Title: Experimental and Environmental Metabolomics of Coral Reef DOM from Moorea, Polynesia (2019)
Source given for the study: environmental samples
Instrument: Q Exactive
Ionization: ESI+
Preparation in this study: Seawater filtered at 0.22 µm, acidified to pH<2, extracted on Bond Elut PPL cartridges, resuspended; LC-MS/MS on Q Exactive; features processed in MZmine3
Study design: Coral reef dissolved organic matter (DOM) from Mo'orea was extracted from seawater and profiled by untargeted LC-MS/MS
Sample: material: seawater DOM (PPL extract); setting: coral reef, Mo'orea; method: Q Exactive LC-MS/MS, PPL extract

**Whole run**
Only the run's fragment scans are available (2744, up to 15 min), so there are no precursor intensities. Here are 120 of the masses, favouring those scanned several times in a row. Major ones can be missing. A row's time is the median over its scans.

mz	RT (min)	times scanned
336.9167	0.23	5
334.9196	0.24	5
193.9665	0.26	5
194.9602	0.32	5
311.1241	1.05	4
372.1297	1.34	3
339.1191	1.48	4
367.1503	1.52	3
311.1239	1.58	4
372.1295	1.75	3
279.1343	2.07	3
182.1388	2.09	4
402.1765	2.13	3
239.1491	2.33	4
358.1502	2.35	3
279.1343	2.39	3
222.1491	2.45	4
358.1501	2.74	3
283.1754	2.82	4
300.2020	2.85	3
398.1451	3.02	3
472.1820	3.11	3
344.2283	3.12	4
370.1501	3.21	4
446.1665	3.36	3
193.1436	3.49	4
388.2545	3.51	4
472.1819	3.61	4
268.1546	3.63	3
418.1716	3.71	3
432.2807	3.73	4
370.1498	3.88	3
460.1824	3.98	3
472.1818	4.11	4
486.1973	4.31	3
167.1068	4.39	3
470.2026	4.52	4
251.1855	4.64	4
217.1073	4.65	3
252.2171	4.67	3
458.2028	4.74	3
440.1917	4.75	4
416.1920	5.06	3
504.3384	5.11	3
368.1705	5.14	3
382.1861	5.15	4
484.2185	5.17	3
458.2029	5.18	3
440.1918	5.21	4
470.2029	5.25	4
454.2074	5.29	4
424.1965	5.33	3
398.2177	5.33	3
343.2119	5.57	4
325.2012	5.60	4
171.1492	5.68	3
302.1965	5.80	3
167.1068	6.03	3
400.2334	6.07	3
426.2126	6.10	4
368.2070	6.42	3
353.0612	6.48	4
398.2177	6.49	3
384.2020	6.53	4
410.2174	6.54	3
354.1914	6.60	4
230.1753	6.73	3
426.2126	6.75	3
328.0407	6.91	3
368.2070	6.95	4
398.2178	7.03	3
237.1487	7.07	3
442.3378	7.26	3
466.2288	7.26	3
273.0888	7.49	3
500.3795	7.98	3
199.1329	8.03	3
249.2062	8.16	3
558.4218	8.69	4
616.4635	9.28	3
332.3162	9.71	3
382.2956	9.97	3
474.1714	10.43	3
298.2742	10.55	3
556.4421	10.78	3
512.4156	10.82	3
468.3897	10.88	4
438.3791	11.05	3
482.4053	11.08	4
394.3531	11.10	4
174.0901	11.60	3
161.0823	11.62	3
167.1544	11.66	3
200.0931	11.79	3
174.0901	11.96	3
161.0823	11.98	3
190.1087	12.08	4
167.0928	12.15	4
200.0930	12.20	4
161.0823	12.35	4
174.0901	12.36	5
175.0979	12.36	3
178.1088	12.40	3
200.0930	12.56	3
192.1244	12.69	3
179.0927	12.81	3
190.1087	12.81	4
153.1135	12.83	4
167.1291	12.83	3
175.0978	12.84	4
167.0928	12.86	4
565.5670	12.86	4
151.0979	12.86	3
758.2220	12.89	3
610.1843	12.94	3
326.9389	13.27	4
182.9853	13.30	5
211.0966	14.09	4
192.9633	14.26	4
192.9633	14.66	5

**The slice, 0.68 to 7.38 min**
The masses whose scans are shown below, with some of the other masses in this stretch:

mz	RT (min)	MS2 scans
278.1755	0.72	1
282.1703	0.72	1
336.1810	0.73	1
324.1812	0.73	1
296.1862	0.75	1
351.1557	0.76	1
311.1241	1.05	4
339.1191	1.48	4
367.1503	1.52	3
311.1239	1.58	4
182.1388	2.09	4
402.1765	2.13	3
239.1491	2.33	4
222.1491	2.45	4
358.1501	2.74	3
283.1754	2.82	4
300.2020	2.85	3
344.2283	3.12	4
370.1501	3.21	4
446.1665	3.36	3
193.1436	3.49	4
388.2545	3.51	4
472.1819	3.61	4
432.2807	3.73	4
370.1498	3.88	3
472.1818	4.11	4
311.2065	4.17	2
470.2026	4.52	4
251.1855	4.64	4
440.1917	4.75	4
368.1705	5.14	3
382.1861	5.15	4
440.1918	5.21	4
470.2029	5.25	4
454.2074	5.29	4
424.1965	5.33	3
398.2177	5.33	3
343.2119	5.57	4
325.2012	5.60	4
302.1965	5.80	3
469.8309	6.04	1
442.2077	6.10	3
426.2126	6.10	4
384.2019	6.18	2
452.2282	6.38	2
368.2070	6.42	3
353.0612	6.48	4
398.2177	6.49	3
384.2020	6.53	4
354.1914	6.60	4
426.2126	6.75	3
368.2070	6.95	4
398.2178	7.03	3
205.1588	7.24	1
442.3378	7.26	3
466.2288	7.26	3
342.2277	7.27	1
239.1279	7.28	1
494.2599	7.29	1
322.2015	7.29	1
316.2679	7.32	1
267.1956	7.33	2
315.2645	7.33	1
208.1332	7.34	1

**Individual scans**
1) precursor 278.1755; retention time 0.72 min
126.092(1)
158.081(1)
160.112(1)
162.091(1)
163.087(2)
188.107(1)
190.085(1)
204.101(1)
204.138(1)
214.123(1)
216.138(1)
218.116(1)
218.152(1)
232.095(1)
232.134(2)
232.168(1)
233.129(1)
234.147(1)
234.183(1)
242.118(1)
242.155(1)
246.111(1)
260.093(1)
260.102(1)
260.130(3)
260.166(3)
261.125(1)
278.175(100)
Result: Peaks explained: 232.134 C14H18NO2+, 204.101 C12H14NO2+. Tentative composition C16H24NO3+.

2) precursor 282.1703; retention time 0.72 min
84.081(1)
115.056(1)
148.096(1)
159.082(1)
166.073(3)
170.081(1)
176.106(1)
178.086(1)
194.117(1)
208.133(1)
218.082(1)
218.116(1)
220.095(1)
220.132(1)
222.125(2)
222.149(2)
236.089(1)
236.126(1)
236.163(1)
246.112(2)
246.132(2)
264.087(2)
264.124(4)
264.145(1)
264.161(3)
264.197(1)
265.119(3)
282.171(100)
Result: Composition C15H24NO4+; not identified further. This scan alone may not settle the call.

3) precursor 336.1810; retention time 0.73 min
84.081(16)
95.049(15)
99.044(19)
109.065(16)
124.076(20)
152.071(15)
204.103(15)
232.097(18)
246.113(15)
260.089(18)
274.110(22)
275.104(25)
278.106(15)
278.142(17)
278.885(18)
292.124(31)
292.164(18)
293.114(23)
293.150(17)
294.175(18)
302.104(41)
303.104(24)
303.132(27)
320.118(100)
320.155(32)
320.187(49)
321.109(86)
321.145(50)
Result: Reads as metal adduct ion. Estimated probability 0.56.

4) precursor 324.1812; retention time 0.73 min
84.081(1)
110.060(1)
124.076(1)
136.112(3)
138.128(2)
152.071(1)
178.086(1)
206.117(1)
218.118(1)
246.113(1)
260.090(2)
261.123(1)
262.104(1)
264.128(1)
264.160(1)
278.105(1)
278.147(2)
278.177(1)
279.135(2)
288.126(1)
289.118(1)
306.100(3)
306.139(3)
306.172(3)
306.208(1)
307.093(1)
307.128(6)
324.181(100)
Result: Tentative composition C17H26NO5+. This scan alone may not settle the call.

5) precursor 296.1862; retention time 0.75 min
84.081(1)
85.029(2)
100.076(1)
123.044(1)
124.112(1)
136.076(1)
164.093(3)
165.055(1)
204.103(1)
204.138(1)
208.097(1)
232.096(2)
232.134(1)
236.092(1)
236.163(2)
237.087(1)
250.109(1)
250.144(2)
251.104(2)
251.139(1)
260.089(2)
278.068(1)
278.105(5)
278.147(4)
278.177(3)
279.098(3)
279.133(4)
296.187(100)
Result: Fragment formulas: 250.144 C14H20NO3+, 165.055 C9H9O3+, 124.112 C8H14N+, 85.029 C4H5O2+. Tentative composition C16H26NO4+.

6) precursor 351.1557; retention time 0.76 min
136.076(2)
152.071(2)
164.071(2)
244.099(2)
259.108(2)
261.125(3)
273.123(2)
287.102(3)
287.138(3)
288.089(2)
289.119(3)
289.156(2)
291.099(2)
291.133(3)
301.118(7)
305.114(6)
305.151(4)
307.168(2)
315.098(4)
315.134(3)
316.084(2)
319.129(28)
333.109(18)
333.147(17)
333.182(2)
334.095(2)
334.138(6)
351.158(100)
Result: Mass differences fit CH4O to 319.129, 2 H2O to 315.134, CH2O2 to 305.151, C2H6O to 305.114. Fragments with one fitting formula: 152.071 C8H10NO2+.

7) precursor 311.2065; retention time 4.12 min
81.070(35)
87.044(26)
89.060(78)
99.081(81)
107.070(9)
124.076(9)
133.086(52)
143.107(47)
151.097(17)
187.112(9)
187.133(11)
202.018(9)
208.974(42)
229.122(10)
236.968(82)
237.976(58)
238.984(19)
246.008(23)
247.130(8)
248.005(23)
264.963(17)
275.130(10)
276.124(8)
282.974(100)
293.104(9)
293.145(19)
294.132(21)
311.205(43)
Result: Peaks explained: 133.086 C6H13O3+, 99.081 C6H11O+, 89.060 C4H9O2+. Tentative composition C14H31O7+.

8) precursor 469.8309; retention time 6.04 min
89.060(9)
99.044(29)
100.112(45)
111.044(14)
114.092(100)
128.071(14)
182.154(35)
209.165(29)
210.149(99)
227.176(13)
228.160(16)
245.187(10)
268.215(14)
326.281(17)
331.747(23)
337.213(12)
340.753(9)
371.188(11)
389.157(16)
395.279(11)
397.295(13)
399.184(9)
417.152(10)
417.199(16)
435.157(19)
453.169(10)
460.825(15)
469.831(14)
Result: Fragments with one fitting formula: 128.071 C6H10NO2+, 114.092 C6H12NO+, 111.044 C6H7O2+, 100.112 C6H14N+, 99.044 C5H7O2+.

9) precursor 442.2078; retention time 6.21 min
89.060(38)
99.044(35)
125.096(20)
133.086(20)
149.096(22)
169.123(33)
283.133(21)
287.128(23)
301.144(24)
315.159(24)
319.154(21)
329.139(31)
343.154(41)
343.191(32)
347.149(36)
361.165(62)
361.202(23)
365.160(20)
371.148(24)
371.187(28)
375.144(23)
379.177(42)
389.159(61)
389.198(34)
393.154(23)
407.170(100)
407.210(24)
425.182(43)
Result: Peaks explained: 407.170 C21H27O8+, 389.159 C21H25O7+, 361.165 C20H25O6+, 343.154 C20H23O5+. C21H32NO9+; most likely C21H28O9 as [M+NH4]+. No structure assigned. Estimated probability 0.91.

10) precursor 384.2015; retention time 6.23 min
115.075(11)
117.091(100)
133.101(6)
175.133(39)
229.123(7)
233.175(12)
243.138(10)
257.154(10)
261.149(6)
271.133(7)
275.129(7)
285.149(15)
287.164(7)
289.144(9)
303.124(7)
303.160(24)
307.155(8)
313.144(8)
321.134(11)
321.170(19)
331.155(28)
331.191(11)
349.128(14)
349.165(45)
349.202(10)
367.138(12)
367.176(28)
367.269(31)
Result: Assigned product ions: 367.176 C19H27O7+, 349.165 C19H25O6+, 331.155 C19H23O5+, 303.160 C18H23O4+, 175.133 C9H19O3+, 117.091 C6H13O2+. C19H30NO7+; most likely C19H26O7 as [M+NH4]+. No structure assigned. Estimated probability 0.98.

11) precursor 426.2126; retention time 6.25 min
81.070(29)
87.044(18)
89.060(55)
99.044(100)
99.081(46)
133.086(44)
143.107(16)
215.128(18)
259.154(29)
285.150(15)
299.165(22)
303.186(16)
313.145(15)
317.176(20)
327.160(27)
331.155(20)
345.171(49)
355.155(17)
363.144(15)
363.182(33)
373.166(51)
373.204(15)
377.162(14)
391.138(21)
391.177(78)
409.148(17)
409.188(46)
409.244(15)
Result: Fragments: 99.044 C5H7O2+, 89.060 C4H9O2+. C21H32NO8+; most likely C21H28O8 as [M+NH4]+. No structure assigned. Estimated probability 0.95.

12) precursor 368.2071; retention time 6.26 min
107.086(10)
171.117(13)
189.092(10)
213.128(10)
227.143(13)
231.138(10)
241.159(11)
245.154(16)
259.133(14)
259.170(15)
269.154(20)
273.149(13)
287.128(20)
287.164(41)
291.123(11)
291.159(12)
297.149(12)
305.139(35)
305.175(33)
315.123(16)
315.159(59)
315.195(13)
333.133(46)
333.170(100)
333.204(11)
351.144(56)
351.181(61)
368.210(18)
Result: Assigned product ions: 351.181 C19H27O6+, 333.170 C19H25O5+, 315.159 C19H23O4+. C19H30NO6+; most likely C19H26O6 as [M+NH4]+. No structure assigned. Estimated probability 1.00.

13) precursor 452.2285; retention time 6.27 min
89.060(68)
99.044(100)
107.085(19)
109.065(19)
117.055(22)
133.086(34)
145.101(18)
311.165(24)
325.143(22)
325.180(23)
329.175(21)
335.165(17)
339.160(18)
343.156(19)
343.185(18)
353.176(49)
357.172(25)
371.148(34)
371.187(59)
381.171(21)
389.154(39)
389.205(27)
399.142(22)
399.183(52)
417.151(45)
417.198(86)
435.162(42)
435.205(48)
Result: Composition C23H34NO8+; not identified further. Estimated probability 0.90.

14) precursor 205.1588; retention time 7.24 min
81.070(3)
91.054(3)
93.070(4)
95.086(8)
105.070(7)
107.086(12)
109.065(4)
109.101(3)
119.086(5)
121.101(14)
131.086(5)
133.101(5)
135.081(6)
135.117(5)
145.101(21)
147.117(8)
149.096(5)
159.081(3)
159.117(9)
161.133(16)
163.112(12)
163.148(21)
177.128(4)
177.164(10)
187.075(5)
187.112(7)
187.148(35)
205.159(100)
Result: Fragments: 187.148 C14H19+, 163.148 C12H19+, 161.133 C12H17+, 145.101 C11H13+, 121.101 C9H13+, 107.086 C8H11+. Composition C14H21O+; not identified further. Estimated probability 1.00.

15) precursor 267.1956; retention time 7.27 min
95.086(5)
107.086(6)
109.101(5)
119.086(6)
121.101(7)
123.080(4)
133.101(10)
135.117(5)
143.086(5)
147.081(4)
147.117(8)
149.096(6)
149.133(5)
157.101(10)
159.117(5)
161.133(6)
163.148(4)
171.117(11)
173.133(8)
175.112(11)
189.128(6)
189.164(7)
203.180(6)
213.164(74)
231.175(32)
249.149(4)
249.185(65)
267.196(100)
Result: Assigned ions: 249.185 C16H25O2+, 231.175 C16H23O+, 213.164 C16H21+, 171.117 C13H15+, 147.117 C11H15+, 133.101 C10H13+. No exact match. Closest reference: aphidicolin, CC1(CO)C(O)CCC2(C)C1CCC1CC3CC12CCC3(O)CO ([M+H-H2O]+ 321.2424), shifted by -54.0470 (-C4H6). 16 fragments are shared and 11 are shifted. Ion formula C16H27O3+. The link is tentative.

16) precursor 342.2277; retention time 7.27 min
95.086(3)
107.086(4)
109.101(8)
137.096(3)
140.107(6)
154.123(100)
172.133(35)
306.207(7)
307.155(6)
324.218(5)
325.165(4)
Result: C18H32NO5+; most likely C18H31NO5 as [M+H]+. No structure assigned. Estimated probability 0.90.

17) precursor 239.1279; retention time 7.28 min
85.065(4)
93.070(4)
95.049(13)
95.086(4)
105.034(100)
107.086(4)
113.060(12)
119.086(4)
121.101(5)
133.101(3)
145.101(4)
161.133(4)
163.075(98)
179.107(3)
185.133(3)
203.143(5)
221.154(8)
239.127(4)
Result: Fragments: 163.075 C10H11O2+, 121.101 C9H13+, 113.060 C6H9O2+, 105.034 C7H5O+, 95.049 C6H7O+, 93.070 C7H9+. C13H19O4+; most likely C13H18O4 as [M+H]+. No structure assigned. Estimated probability 0.97.

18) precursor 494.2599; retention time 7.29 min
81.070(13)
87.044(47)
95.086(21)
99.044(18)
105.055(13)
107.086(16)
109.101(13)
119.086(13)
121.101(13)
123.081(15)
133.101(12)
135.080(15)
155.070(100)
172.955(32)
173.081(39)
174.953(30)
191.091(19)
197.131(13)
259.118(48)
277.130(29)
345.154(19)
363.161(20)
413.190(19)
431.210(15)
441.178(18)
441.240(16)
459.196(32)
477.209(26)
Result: Fragment formulas: 345.154 C16H25O8+, 259.118 C12H19O6+, 173.081 C8H13O4+, 155.070 C8H11O3+, 95.086 C7H11+, 87.044 C4H7O2+. C22H40NO11+; most likely C22H36O11 as [M+NH4]+. No structure assigned. Estimated probability 0.94.

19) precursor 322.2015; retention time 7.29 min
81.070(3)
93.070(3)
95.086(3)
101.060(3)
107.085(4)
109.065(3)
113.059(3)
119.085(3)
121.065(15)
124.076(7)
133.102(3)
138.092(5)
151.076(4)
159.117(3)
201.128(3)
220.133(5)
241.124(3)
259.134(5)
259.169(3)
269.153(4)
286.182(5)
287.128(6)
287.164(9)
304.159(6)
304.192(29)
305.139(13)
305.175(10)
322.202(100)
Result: Fragment formulas: 305.175 C18H25O4+, 304.192 C18H26NO3+, 287.164 C18H23O3+, 121.065 C8H9O+. Composition C18H28NO4+; not identified further. Estimated probability 1.00.

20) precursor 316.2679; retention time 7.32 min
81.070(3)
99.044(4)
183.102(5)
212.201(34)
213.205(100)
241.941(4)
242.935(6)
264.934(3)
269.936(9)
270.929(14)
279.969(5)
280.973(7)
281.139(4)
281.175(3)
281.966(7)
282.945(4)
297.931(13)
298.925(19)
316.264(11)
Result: Tentative composition C17H35N2O3+. The selected precursor is its M+1 isotope peak.

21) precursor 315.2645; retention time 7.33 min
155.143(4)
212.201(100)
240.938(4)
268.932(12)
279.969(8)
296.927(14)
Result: Composition C17H35N2O3+; not identified further. Estimated probability 1.00.

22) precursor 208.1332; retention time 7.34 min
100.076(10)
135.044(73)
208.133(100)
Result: Fragment formulas: 135.044 C8H7O2+, 100.076 C5H10NO+. Composition C12H18NO2+; not identified further. Estimated probability 1.00.

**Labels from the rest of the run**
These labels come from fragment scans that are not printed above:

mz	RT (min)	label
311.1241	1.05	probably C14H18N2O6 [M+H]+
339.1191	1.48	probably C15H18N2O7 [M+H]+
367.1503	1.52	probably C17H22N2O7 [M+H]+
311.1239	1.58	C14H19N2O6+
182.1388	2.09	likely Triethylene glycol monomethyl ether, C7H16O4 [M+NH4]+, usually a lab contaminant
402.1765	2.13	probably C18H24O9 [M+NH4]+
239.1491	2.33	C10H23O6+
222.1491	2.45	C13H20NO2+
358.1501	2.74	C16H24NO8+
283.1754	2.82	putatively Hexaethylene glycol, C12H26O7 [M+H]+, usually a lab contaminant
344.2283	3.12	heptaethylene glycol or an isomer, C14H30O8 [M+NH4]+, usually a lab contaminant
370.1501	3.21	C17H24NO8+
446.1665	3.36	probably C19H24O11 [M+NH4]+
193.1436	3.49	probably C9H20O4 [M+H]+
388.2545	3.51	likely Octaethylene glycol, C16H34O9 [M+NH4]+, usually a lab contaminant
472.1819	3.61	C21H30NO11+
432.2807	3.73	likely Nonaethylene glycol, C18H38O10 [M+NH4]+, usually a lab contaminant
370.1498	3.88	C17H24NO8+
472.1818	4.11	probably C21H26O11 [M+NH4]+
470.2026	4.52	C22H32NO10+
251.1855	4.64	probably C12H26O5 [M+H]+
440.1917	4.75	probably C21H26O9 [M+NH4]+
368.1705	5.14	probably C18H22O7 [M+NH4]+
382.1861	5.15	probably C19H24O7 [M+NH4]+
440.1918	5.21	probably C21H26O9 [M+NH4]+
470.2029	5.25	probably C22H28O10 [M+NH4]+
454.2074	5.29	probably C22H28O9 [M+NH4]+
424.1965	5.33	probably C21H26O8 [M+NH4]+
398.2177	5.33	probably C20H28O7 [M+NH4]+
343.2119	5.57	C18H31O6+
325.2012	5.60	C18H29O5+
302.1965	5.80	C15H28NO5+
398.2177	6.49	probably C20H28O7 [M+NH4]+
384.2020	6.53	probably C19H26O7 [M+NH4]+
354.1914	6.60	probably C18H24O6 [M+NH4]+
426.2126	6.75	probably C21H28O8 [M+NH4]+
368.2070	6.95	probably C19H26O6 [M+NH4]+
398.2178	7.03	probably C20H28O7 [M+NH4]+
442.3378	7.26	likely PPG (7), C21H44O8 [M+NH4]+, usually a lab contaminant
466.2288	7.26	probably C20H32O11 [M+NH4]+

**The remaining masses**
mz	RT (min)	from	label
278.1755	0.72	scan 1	tentatively C16H24NO3+
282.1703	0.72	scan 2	probably C15H24NO4+
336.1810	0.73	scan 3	probably a metal adduct ion
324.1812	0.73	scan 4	tentatively C17H26NO5+
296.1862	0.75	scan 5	tentatively C16H26NO4+
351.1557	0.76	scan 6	unknown
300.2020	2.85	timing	probably [M+NH4]+ of the molecule that gives 283.1754 (putatively Hexaethylene glycol), usually a lab contaminant
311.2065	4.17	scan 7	tentatively C14H31O7+
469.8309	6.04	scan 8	unknown
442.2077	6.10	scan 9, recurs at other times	probably C21H28O9 [M+NH4]+ (perhaps background, or a peak's tail)
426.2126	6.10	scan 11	probably C21H28O8 [M+NH4]+
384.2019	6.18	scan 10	probably C19H26O7 [M+NH4]+
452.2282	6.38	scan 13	C23H34NO8+
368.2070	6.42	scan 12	probably C19H26O6 [M+NH4]+
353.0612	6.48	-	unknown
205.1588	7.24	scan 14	C14H21O+
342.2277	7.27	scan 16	probably C18H31NO5 [M+H]+
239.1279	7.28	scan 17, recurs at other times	probably C13H18O4 [M+H]+ (perhaps background, or a peak's tail)
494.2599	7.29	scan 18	probably C22H36O11 [M+NH4]+
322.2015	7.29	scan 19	C18H28NO4+
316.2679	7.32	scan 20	perhaps an isotope peak of C17H35N2O3+
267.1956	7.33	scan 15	C16H27O3+
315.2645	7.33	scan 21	C17H35N2O3+
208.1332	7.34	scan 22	C12H18NO2+

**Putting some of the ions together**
- At 2.82 min, 2 masses probably come from one molecule, putatively Hexaethylene glycol (C12H26O7), usually a lab contaminant: 283.1754 [M+H]+ and 300.2020 [M+NH4]+.